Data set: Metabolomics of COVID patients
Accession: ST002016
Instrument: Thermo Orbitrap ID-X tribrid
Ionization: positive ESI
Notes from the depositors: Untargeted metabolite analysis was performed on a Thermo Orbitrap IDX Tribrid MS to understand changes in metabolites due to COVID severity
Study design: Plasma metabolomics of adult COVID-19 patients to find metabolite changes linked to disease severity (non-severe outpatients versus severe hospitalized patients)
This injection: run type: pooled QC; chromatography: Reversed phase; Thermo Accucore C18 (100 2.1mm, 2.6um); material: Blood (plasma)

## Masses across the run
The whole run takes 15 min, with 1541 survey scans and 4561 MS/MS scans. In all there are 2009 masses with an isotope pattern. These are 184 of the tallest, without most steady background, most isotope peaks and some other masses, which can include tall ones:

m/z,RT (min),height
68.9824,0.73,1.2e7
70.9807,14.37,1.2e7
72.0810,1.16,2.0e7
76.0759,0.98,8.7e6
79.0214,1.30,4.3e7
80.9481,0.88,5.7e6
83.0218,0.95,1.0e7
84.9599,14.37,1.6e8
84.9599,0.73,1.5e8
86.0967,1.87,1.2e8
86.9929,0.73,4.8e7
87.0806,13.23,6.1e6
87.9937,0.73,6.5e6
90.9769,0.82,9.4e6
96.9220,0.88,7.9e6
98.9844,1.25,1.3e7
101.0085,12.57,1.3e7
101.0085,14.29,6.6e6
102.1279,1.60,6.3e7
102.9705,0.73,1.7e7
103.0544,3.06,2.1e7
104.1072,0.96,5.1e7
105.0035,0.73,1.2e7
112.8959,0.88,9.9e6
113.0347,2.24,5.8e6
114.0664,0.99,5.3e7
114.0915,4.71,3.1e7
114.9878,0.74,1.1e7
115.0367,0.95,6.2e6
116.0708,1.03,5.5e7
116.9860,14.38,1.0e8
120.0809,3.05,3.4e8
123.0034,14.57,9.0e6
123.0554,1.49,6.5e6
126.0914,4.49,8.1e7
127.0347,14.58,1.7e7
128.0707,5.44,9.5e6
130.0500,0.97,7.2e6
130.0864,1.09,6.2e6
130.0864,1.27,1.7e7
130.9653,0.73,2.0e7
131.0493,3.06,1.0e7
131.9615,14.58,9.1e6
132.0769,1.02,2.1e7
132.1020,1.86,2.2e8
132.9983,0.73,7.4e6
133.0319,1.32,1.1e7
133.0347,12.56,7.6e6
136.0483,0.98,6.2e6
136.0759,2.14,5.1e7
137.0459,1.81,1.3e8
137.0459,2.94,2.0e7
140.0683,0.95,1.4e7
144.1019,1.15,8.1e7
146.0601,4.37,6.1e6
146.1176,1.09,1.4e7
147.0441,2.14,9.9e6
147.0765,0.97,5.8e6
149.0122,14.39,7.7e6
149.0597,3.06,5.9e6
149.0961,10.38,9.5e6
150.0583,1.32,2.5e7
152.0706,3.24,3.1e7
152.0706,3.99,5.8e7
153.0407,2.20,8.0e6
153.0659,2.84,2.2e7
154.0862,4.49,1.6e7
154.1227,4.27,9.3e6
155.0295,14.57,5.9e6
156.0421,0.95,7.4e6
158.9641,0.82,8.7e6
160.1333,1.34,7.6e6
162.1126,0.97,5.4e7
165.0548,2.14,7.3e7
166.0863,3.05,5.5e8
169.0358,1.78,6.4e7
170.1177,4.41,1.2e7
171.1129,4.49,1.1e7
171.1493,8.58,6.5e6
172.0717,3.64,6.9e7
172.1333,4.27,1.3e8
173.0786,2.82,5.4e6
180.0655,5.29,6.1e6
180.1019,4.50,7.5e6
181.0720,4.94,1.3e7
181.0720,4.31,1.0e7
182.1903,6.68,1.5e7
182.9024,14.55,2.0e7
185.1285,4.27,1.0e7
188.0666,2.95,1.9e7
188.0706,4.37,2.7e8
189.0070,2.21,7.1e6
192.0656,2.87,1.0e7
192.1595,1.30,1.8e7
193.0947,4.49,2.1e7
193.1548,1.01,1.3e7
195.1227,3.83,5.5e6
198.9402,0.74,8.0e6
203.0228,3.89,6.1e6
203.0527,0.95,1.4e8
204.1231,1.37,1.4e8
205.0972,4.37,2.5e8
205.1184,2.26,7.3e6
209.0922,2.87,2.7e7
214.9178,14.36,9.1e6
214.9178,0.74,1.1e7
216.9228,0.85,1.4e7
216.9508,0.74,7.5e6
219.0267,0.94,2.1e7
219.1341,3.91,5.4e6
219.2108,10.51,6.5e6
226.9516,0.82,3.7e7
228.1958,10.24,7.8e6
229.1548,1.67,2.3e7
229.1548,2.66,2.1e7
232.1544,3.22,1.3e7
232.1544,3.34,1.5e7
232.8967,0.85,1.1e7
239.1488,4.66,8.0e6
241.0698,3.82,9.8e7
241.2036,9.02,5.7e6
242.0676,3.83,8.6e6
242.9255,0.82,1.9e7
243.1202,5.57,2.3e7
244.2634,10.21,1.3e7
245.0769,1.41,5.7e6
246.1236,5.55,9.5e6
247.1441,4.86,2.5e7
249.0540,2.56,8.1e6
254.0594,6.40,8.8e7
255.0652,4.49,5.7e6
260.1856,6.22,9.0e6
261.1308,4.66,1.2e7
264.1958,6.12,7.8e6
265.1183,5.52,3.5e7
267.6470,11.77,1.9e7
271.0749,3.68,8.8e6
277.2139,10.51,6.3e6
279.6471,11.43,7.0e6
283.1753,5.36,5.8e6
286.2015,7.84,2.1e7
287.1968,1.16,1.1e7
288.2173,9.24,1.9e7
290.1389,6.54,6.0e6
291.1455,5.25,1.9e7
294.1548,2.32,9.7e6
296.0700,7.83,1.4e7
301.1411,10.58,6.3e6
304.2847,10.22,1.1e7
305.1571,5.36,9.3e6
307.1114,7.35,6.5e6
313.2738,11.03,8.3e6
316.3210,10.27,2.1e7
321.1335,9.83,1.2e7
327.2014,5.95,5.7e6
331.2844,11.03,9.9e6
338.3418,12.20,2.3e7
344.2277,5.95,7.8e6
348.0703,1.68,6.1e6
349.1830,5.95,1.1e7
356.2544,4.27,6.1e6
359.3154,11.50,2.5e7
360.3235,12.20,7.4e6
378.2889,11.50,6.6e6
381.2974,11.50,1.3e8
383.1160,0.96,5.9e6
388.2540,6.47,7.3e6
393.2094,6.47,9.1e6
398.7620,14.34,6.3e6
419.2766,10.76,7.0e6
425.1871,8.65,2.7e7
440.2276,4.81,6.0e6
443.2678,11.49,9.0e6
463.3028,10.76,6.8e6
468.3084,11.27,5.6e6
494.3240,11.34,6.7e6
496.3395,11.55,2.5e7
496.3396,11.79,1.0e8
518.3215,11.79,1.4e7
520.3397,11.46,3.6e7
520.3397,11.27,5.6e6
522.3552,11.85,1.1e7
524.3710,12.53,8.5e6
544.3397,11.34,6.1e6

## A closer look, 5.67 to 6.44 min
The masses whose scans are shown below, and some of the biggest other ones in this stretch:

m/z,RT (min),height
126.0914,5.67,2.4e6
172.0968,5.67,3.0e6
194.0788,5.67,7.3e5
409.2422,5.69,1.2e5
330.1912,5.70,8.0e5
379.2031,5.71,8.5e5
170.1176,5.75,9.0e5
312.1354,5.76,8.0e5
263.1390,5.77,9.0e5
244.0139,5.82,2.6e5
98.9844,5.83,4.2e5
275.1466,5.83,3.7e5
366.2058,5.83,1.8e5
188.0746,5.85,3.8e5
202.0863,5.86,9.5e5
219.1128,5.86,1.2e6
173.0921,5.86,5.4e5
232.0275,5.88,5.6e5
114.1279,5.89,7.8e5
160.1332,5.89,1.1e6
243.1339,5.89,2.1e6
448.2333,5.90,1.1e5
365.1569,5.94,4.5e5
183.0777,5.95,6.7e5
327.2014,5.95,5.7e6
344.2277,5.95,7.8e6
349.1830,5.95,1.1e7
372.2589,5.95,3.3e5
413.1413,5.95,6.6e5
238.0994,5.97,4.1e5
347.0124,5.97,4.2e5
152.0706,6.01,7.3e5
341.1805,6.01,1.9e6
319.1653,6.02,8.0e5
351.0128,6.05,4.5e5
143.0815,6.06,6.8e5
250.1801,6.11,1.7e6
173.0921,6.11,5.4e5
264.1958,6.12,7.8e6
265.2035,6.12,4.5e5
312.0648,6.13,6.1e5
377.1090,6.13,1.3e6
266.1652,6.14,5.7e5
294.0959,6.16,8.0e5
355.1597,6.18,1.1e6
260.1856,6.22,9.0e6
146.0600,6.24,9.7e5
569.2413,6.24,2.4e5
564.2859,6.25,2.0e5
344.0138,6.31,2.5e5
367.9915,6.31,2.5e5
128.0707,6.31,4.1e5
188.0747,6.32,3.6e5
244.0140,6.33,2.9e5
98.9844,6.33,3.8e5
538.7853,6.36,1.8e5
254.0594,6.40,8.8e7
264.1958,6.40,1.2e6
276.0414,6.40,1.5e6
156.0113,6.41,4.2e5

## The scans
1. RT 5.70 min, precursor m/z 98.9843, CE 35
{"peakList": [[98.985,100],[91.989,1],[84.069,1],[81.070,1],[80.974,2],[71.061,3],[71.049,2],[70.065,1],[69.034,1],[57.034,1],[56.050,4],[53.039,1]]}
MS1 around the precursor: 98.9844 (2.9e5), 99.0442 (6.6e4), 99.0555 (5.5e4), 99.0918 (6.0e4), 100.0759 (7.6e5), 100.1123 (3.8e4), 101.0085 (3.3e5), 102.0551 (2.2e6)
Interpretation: Losses from the precursor: H2O to 80.974. No formula scored well. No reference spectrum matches.

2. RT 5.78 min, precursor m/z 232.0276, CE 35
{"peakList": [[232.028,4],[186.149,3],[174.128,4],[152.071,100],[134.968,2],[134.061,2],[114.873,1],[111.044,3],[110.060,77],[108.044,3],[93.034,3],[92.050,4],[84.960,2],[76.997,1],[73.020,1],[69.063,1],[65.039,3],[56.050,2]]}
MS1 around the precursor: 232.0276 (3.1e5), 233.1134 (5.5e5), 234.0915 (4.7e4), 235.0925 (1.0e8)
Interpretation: [M+H]+ of Paracetamol sulfate (C8H9NO5S); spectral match. CC(=O)Nc1ccc(OS(=O)(=O)O)cc1.
Peak assignments:
m/z 65.039 C5H5+
m/z 92.050 C6H6N+
m/z 93.034 C6H5O+
m/z 108.044 C6H6NO+
m/z 110.060 C6H8NO+
m/z 111.044 C6H7O2+
m/z 134.061 C8H8NO+ loss of H2O4S
m/z 152.071 C8H10NO2+ loss of SO3
m/z 232.028 precursor

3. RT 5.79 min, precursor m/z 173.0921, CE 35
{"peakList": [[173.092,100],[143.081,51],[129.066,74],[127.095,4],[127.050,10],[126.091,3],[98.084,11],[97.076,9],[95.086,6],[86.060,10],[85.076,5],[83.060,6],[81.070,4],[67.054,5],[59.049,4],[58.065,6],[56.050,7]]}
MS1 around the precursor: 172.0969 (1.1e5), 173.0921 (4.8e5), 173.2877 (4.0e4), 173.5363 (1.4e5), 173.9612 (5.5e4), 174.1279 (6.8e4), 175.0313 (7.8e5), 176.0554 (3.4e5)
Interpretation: The ion is C7H13N2O3+.
Peak assignments:
m/z 56.050 C3H6N+
m/z 58.065 C3H8N+
m/z 59.049 C3H7O+
m/z 67.054 C5H7+
m/z 81.070 C6H9+ loss of CH4N2O3
m/z 83.060 C4H7N2+ loss of C3H6O3
m/z 85.076 C4H9N2+ loss of C3H4O3
m/z 86.060 C4H8NO+ loss of C3H5NO2
m/z 97.076 C5H9N2+ loss of C2H4O3
m/z 127.050 C5H7N2O2+ loss of C2H6O
m/z 129.066 C5H9N2O2+ loss of C2H4O
m/z 143.081 C6H11N2O2+ loss of CH2O
m/z 173.092 precursor

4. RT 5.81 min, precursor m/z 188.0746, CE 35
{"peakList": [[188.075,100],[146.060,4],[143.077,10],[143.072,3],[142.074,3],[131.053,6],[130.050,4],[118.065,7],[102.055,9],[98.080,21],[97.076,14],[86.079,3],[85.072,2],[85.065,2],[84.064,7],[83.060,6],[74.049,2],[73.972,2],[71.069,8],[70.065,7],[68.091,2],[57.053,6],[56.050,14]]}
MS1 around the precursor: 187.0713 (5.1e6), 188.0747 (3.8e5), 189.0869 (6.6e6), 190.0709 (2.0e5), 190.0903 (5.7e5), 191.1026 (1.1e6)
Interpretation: The ion is C7H11N2O4+. What was isolated is the M+1 isotope of that ion.

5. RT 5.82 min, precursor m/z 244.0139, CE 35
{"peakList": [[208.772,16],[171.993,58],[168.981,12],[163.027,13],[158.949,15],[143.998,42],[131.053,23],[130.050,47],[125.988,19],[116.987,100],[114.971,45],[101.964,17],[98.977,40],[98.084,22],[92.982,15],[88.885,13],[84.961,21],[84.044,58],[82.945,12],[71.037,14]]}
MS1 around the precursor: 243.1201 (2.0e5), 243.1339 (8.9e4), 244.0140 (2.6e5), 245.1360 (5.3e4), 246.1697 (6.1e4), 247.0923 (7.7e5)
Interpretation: Reads as iron adduct ion (FeC7H12N2O4+). A better scan would help confirm this.

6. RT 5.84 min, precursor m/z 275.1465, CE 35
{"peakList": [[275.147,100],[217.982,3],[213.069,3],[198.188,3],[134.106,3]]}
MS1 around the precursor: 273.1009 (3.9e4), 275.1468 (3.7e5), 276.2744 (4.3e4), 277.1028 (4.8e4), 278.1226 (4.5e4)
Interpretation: The ion is C11H24NaO6+. This ion alone may not settle the call.

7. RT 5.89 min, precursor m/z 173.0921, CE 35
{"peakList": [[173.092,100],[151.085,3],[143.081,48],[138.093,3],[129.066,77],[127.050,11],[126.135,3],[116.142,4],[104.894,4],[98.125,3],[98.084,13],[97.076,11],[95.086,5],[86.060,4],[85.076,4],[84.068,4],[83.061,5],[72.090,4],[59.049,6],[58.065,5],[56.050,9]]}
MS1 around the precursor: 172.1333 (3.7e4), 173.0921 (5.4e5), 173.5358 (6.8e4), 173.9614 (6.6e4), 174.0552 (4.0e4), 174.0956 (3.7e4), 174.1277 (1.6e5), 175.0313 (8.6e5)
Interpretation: The ion is C7H13N2O3+.
Peak assignments:
m/z 56.050 C3H6N+
m/z 58.065 C3H8N+
m/z 59.049 C3H7O+
m/z 83.061 C4H7N2+ loss of C3H6O3
m/z 85.076 C4H9N2+ loss of C3H4O3
m/z 86.060 C4H8NO+ loss of C3H5NO2
m/z 97.076 C5H9N2+ loss of C2H4O3
m/z 127.050 C5H7N2O2+ loss of C2H6O
m/z 129.066 C5H9N2O2+ loss of C2H4O
m/z 143.081 C6H11N2O2+ loss of CH2O
m/z 173.092 precursor

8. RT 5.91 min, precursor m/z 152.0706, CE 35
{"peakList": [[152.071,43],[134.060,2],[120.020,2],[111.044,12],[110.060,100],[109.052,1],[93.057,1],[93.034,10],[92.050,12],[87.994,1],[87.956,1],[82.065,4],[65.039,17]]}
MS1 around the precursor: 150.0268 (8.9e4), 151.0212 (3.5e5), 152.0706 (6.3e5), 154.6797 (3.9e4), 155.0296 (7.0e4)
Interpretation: The ion is C8H10NO2+. Possibly formed in the source.
Peak assignments:
m/z 65.039 C5H5+ loss of C3H5NO2
m/z 92.050 C6H6N+ loss of C2H4O2
m/z 93.034 C6H5O+ loss of C2H5NO
m/z 110.060 C6H8NO+ loss of C2H2O
m/z 111.044 C6H7O2+ loss of C2H3N
m/z 152.071 precursor

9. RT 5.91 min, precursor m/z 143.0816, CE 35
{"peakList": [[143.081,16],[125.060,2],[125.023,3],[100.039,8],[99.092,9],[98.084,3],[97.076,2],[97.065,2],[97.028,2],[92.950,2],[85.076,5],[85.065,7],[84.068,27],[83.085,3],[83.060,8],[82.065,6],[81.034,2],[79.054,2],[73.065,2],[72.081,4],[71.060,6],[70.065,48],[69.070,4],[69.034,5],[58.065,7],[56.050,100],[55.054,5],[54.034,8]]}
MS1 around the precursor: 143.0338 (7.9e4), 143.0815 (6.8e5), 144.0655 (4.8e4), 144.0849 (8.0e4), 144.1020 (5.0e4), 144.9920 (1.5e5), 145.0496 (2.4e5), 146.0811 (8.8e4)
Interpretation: The ion is C6H11N2O2+.
Peak assignments:
m/z 54.034 C3H4N+ loss of C3H7NO2
m/z 55.054 C4H7+ loss of C2H4N2O2
m/z 56.050 C3H6N+ loss of C3H5NO2
m/z 58.065 C3H8N+ loss of C3H3NO2
m/z 69.034 C4H5O+ loss of C2H6N2O
m/z 69.070 C5H9+ loss of CH2N2O2
m/z 70.065 C4H8N+ loss of C2H3NO2
m/z 71.060 C3H7N2+ loss of C3H4O2
m/z 82.065 C5H8N+ loss of CH3NO2
m/z 83.060 C4H7N2+ loss of C2H4O2
m/z 85.065 C5H9O+ loss of CH2N2O
m/z 85.076 C4H9N2+ loss of C2H2O2
m/z 99.092 C5H11N2+ loss of CO2
m/z 100.039 C4H6NO2+ loss of C2H5N
m/z 143.081 precursor

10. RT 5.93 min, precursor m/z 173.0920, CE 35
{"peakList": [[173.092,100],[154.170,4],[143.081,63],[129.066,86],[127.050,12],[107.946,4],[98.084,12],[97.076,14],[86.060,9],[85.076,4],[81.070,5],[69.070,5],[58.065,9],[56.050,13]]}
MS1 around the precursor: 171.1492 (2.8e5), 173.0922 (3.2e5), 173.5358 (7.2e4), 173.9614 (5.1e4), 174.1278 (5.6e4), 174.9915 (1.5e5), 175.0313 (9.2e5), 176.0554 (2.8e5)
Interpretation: The ion is C7H13N2O3+.
Peak assignments:
m/z 56.050 C3H6N+
m/z 58.065 C3H8N+
m/z 69.070 C5H9+
m/z 81.070 C6H9+ loss of CH4N2O3
m/z 85.076 C4H9N2+ loss of C3H4O3
m/z 86.060 C4H8NO+ loss of C3H5NO2
m/z 97.076 C5H9N2+ loss of C2H4O3
m/z 127.050 C5H7N2O2+ loss of C2H6O
m/z 129.066 C5H9N2O2+ loss of C2H4O
m/z 143.081 C6H11N2O2+ loss of CH2O
m/z 173.092 precursor

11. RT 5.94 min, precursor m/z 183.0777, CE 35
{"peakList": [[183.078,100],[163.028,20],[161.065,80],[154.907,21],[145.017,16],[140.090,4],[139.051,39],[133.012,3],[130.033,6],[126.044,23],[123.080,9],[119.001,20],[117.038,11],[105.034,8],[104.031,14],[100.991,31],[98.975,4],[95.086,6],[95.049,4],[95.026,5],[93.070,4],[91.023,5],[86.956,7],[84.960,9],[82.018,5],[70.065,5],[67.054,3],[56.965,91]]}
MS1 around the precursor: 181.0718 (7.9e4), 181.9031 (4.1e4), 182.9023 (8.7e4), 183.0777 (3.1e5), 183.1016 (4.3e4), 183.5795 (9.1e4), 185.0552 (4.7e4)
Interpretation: By mass alone: 95.086 C7H11+, 70.065 C4H8N+. No formula scored well. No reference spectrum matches.

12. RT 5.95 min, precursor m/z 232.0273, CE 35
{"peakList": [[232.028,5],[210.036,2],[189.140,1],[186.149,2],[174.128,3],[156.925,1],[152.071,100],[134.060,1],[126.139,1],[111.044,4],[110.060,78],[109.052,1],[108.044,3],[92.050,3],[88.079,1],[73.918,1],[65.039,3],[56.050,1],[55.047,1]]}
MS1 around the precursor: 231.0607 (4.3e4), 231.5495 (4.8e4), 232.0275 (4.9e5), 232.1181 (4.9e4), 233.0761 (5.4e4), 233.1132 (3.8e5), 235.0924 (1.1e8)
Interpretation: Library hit: Paracetamol sulfate; C8H9NO5S; [M+H]+; CC(=O)Nc1ccc(OS(=O)(=O)O)cc1.
Peak assignments:
m/z 65.039 C5H5+
m/z 92.050 C6H6N+
m/z 108.044 C6H6NO+
m/z 110.060 C6H8NO+
m/z 111.044 C6H7O2+
m/z 134.060 C8H8NO+ loss of H2O4S
m/z 152.071 C8H10NO2+ loss of SO3
m/z 232.028 precursor

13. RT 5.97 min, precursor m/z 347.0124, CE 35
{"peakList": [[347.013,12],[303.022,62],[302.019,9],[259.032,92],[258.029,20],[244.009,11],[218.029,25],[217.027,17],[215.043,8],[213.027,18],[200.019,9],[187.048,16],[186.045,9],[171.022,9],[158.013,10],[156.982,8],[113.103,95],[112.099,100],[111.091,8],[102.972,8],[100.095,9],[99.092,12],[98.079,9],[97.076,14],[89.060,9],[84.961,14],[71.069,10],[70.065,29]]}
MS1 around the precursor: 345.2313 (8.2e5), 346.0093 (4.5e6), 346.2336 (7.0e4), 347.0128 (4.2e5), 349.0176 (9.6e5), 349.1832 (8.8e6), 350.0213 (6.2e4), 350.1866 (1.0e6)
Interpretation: Losses from the precursor: CO2 to 303.022. By mass alone: 111.091 C6H11N2+, 99.092 C5H11N2+, 97.076 C5H9N2+, 89.060 C4H9O2+, 70.065 C4H8N+. No formula scored well. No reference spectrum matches.

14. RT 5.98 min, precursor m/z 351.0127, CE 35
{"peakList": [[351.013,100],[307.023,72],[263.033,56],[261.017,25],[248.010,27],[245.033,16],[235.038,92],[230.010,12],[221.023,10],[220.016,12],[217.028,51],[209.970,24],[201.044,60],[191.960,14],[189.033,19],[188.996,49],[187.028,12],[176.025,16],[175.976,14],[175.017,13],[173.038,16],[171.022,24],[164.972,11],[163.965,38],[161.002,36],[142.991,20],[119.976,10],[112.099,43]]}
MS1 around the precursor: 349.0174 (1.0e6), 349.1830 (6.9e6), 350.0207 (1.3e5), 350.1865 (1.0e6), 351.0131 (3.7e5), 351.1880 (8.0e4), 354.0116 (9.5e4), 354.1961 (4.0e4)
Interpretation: Losses from the precursor: CO2 to 307.023. No formula scored well. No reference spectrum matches.

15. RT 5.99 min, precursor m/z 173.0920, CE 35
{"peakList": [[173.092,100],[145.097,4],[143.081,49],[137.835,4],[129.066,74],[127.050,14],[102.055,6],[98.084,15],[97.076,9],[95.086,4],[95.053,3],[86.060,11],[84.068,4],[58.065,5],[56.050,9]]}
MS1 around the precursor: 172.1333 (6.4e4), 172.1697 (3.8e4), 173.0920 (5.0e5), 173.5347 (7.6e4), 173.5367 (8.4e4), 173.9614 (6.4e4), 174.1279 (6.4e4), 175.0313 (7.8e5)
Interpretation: The ion is C7H13N2O3+.
Peak assignments:
m/z 56.050 C3H6N+
m/z 58.065 C3H8N+
m/z 86.060 C4H8NO+ loss of C3H5NO2
m/z 97.076 C5H9N2+ loss of C2H4O3
m/z 102.055 C4H8NO2+ loss of C3H5NO
m/z 127.050 C5H7N2O2+ loss of C2H6O
m/z 129.066 C5H9N2O2+ loss of C2H4O
m/z 143.081 C6H11N2O2+ loss of CH2O
m/z 145.097 C6H13N2O2+ loss of CO
m/z 173.092 precursor

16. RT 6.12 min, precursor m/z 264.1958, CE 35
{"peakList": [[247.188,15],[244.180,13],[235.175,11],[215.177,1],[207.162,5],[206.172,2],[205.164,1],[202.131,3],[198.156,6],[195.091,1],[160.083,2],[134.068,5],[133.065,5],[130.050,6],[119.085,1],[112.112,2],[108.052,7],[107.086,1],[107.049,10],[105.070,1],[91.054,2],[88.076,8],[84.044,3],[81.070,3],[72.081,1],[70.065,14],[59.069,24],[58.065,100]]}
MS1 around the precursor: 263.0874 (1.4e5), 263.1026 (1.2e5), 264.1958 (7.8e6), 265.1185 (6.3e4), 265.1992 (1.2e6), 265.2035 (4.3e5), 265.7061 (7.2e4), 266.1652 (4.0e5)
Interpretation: [M+H]+ of C16H25NO2; a weak lead is Desvenlafaxine, CN(C)CC(c1ccc(O)cc1)C1(O)CCCCC1 or something close to it.
Peak assignments:
m/z 58.065 C3H8N+
m/z 70.065 C4H8N+
m/z 88.076 C4H10NO+
m/z 107.049 C7H7O+
m/z 133.065 C9H9O+
Chance of each structure for C16H25NO2 [M+H]+:
Desvenlafaxine, CN(C)CC(c1ccc(O)cc1)C1(O)CCCCC1: 46%
CC1CCCC(CN(C)C)C1(O)c1ccccc1O: 7%
CC1CCCC(CN(C)C)C1(O)c1cccc(O)c1: 6%
3-[2-(dimethylamino)-2-(1-hydroxycyclohexyl)ethyl]phenol, CN(C)C(Cc1cccc(O)c1)C1(O)CCCCC1: 4%
2-[2-(dimethylamino)-1-(1-hydroxycyclohexyl)ethyl]phenol, CN(C)CC(c1ccccc1O)C1(O)CCCCC1: 3%
other: 34%

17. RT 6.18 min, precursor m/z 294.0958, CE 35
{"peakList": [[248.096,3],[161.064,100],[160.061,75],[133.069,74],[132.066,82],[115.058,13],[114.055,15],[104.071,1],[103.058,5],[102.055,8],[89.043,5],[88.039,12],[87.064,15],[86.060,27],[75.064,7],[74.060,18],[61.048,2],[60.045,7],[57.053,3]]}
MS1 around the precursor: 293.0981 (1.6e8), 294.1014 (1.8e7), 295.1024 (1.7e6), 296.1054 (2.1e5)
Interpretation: By mass alone: 160.061 C6H10NO4+, 132.066 C5H10NO3+, 114.055 C5H8NO2+, 102.055 C4H8NO2+, 88.039 C3H6NO2+, 86.060 C4H8NO+, 74.060 C3H8NO+, 60.045 C2H6NO+. No formula scored well. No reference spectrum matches. The spectrum may be mixed.

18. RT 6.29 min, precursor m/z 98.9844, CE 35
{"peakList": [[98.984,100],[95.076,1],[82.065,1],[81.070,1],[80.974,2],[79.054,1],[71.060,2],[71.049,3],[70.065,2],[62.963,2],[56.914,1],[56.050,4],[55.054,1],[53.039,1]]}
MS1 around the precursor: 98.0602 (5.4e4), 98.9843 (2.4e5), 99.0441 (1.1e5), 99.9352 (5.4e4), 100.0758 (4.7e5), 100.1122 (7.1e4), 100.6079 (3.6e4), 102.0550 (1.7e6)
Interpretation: Losses from the precursor: H2O to 80.974, 2 H2O to 62.963. No formula scored well. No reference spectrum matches.

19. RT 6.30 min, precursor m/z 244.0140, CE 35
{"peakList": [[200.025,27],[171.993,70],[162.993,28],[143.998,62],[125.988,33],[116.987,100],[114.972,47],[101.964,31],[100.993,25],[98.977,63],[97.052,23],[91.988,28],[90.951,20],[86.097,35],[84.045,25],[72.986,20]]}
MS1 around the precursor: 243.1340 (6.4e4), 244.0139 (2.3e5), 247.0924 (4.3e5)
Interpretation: Reads as iron adduct ion (FeC7H12N2O4+).

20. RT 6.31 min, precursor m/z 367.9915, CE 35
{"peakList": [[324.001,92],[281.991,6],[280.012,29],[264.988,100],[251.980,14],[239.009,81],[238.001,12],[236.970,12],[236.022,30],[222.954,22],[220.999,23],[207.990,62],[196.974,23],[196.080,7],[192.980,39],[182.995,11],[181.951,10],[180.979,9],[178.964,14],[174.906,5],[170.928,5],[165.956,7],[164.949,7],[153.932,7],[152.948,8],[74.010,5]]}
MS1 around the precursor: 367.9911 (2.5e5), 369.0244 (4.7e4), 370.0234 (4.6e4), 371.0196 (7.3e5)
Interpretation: Reads as iron adduct ion (FeC9H14NO11+).

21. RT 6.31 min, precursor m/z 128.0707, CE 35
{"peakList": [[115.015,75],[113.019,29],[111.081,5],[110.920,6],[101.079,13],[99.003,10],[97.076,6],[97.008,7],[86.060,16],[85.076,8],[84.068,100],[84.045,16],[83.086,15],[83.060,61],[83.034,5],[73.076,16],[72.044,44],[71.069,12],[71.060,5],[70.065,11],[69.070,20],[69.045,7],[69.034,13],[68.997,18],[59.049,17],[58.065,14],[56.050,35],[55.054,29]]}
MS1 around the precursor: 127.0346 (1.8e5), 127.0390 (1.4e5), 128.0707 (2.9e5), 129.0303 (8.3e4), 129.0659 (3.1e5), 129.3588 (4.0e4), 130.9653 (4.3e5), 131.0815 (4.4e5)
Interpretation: Best ion formula, uncertain: C6H10NO2+. Some main peaks are unassigned, so the spectrum may be mixed.

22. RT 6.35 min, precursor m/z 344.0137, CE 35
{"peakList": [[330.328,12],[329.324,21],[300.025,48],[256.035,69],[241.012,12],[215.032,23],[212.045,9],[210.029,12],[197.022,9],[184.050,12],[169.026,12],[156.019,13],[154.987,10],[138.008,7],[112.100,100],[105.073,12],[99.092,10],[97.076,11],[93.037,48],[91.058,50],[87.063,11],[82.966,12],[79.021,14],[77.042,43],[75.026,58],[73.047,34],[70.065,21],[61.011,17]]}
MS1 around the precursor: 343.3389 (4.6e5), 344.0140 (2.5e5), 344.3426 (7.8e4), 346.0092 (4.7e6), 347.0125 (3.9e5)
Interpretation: Losses from the precursor: CO2 to 300.025. By mass alone: 99.092 C5H11N2+, 97.076 C5H9N2+, 70.065 C4H8N+. No formula scored well. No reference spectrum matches. The spectrum may be mixed.

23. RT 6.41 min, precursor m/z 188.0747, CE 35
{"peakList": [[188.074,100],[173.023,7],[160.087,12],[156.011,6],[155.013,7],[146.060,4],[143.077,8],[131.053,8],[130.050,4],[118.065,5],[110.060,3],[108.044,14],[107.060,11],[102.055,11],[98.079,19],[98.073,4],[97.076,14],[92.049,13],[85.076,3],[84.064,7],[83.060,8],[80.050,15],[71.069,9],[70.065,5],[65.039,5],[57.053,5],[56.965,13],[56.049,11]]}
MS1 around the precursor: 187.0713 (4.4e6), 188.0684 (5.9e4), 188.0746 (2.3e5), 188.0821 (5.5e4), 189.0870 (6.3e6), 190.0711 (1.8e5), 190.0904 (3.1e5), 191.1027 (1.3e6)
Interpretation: The ion is C7H11N2O4+. What was isolated is the M+1 isotope of that ion.

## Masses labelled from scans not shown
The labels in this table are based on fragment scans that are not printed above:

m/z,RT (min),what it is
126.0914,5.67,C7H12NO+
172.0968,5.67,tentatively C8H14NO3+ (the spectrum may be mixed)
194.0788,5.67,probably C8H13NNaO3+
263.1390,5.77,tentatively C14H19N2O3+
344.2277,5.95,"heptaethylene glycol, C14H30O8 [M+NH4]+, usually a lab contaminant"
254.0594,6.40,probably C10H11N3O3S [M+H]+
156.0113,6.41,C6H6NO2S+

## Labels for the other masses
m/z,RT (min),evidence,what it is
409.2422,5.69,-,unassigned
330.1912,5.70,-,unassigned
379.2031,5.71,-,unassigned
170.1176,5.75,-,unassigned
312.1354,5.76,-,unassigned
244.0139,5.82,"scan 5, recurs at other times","probably an iron adduct ion (perhaps background, or a peak's tail)"
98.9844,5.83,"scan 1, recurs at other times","unassigned (perhaps background, or a peak's tail)"
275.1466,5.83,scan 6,probably C11H24NaO6+
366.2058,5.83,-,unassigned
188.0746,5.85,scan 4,perhaps an isotope peak of C7H11N2O4+
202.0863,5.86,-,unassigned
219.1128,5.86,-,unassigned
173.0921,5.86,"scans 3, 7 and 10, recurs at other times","C7H13N2O3+ (perhaps background, or a peak's tail)"
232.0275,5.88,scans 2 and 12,"putatively Paracetamol sulfate, C8H9NO5S [M+H]+"
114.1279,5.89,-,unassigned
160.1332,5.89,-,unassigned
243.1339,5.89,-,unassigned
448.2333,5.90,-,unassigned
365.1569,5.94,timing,"probably [M+K]+ of the molecule that gives 344.2277 (heptaethylene glycol), usually a lab contaminant"
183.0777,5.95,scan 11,unassigned
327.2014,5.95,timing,"probably [M+H]+ of the molecule that gives 344.2277 (heptaethylene glycol), usually a lab contaminant"
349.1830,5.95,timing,"probably [M+Na]+ of the molecule that gives 344.2277 (heptaethylene glycol), usually a lab contaminant"
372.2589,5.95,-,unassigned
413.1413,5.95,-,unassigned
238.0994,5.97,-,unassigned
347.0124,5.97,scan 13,unassigned
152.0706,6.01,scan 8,C8H10NO2+
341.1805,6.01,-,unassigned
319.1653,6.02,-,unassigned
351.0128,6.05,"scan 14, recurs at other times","unassigned (perhaps background, or a peak's tail)"
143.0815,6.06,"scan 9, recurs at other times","C6H11N2O2+ (perhaps background, or a peak's tail)"
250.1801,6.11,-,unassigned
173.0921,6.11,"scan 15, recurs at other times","C7H13N2O3+ (perhaps background, or a peak's tail)"
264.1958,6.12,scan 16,"tentatively Desvenlafaxine or an isomer, C16H25NO2 [M+H]+"
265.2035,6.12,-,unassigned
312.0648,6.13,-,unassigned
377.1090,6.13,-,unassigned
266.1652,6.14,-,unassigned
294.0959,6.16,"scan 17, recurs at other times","unassigned (perhaps background, or a peak's tail)"
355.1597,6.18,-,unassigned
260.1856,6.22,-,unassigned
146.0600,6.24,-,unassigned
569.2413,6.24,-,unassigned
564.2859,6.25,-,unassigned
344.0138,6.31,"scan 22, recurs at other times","unassigned (perhaps background, or a peak's tail)"
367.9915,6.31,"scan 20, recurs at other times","probably an iron adduct ion (perhaps background, or a peak's tail)"
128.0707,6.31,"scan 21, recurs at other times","tentatively C6H10NO2+ (the spectrum may be mixed) (perhaps background, or a peak's tail)"
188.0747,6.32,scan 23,perhaps an isotope peak of C7H11N2O4+
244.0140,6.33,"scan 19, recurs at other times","probably an iron adduct ion (perhaps background, or a peak's tail)"
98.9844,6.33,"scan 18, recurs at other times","unassigned (perhaps background, or a peak's tail)"
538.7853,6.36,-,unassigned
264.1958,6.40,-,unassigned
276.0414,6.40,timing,probably [M+Na]+ of the molecule that gives 254.0594 (C10H11N3O3S)

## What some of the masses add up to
- At 5.95 min, 4 masses probably come from one molecule, heptaethylene glycol (C14H30O8), usually a lab contaminant: 344.2277 [M+NH4]+, 327.2014 [M+H]+, 349.1830 [M+Na]+ and 365.1569 [M+K]+.
- At 6.40 min, 2 masses probably come from one molecule, C10H11N3O3S: 254.0594 [M+H]+ and 276.0414 [M+Na]+.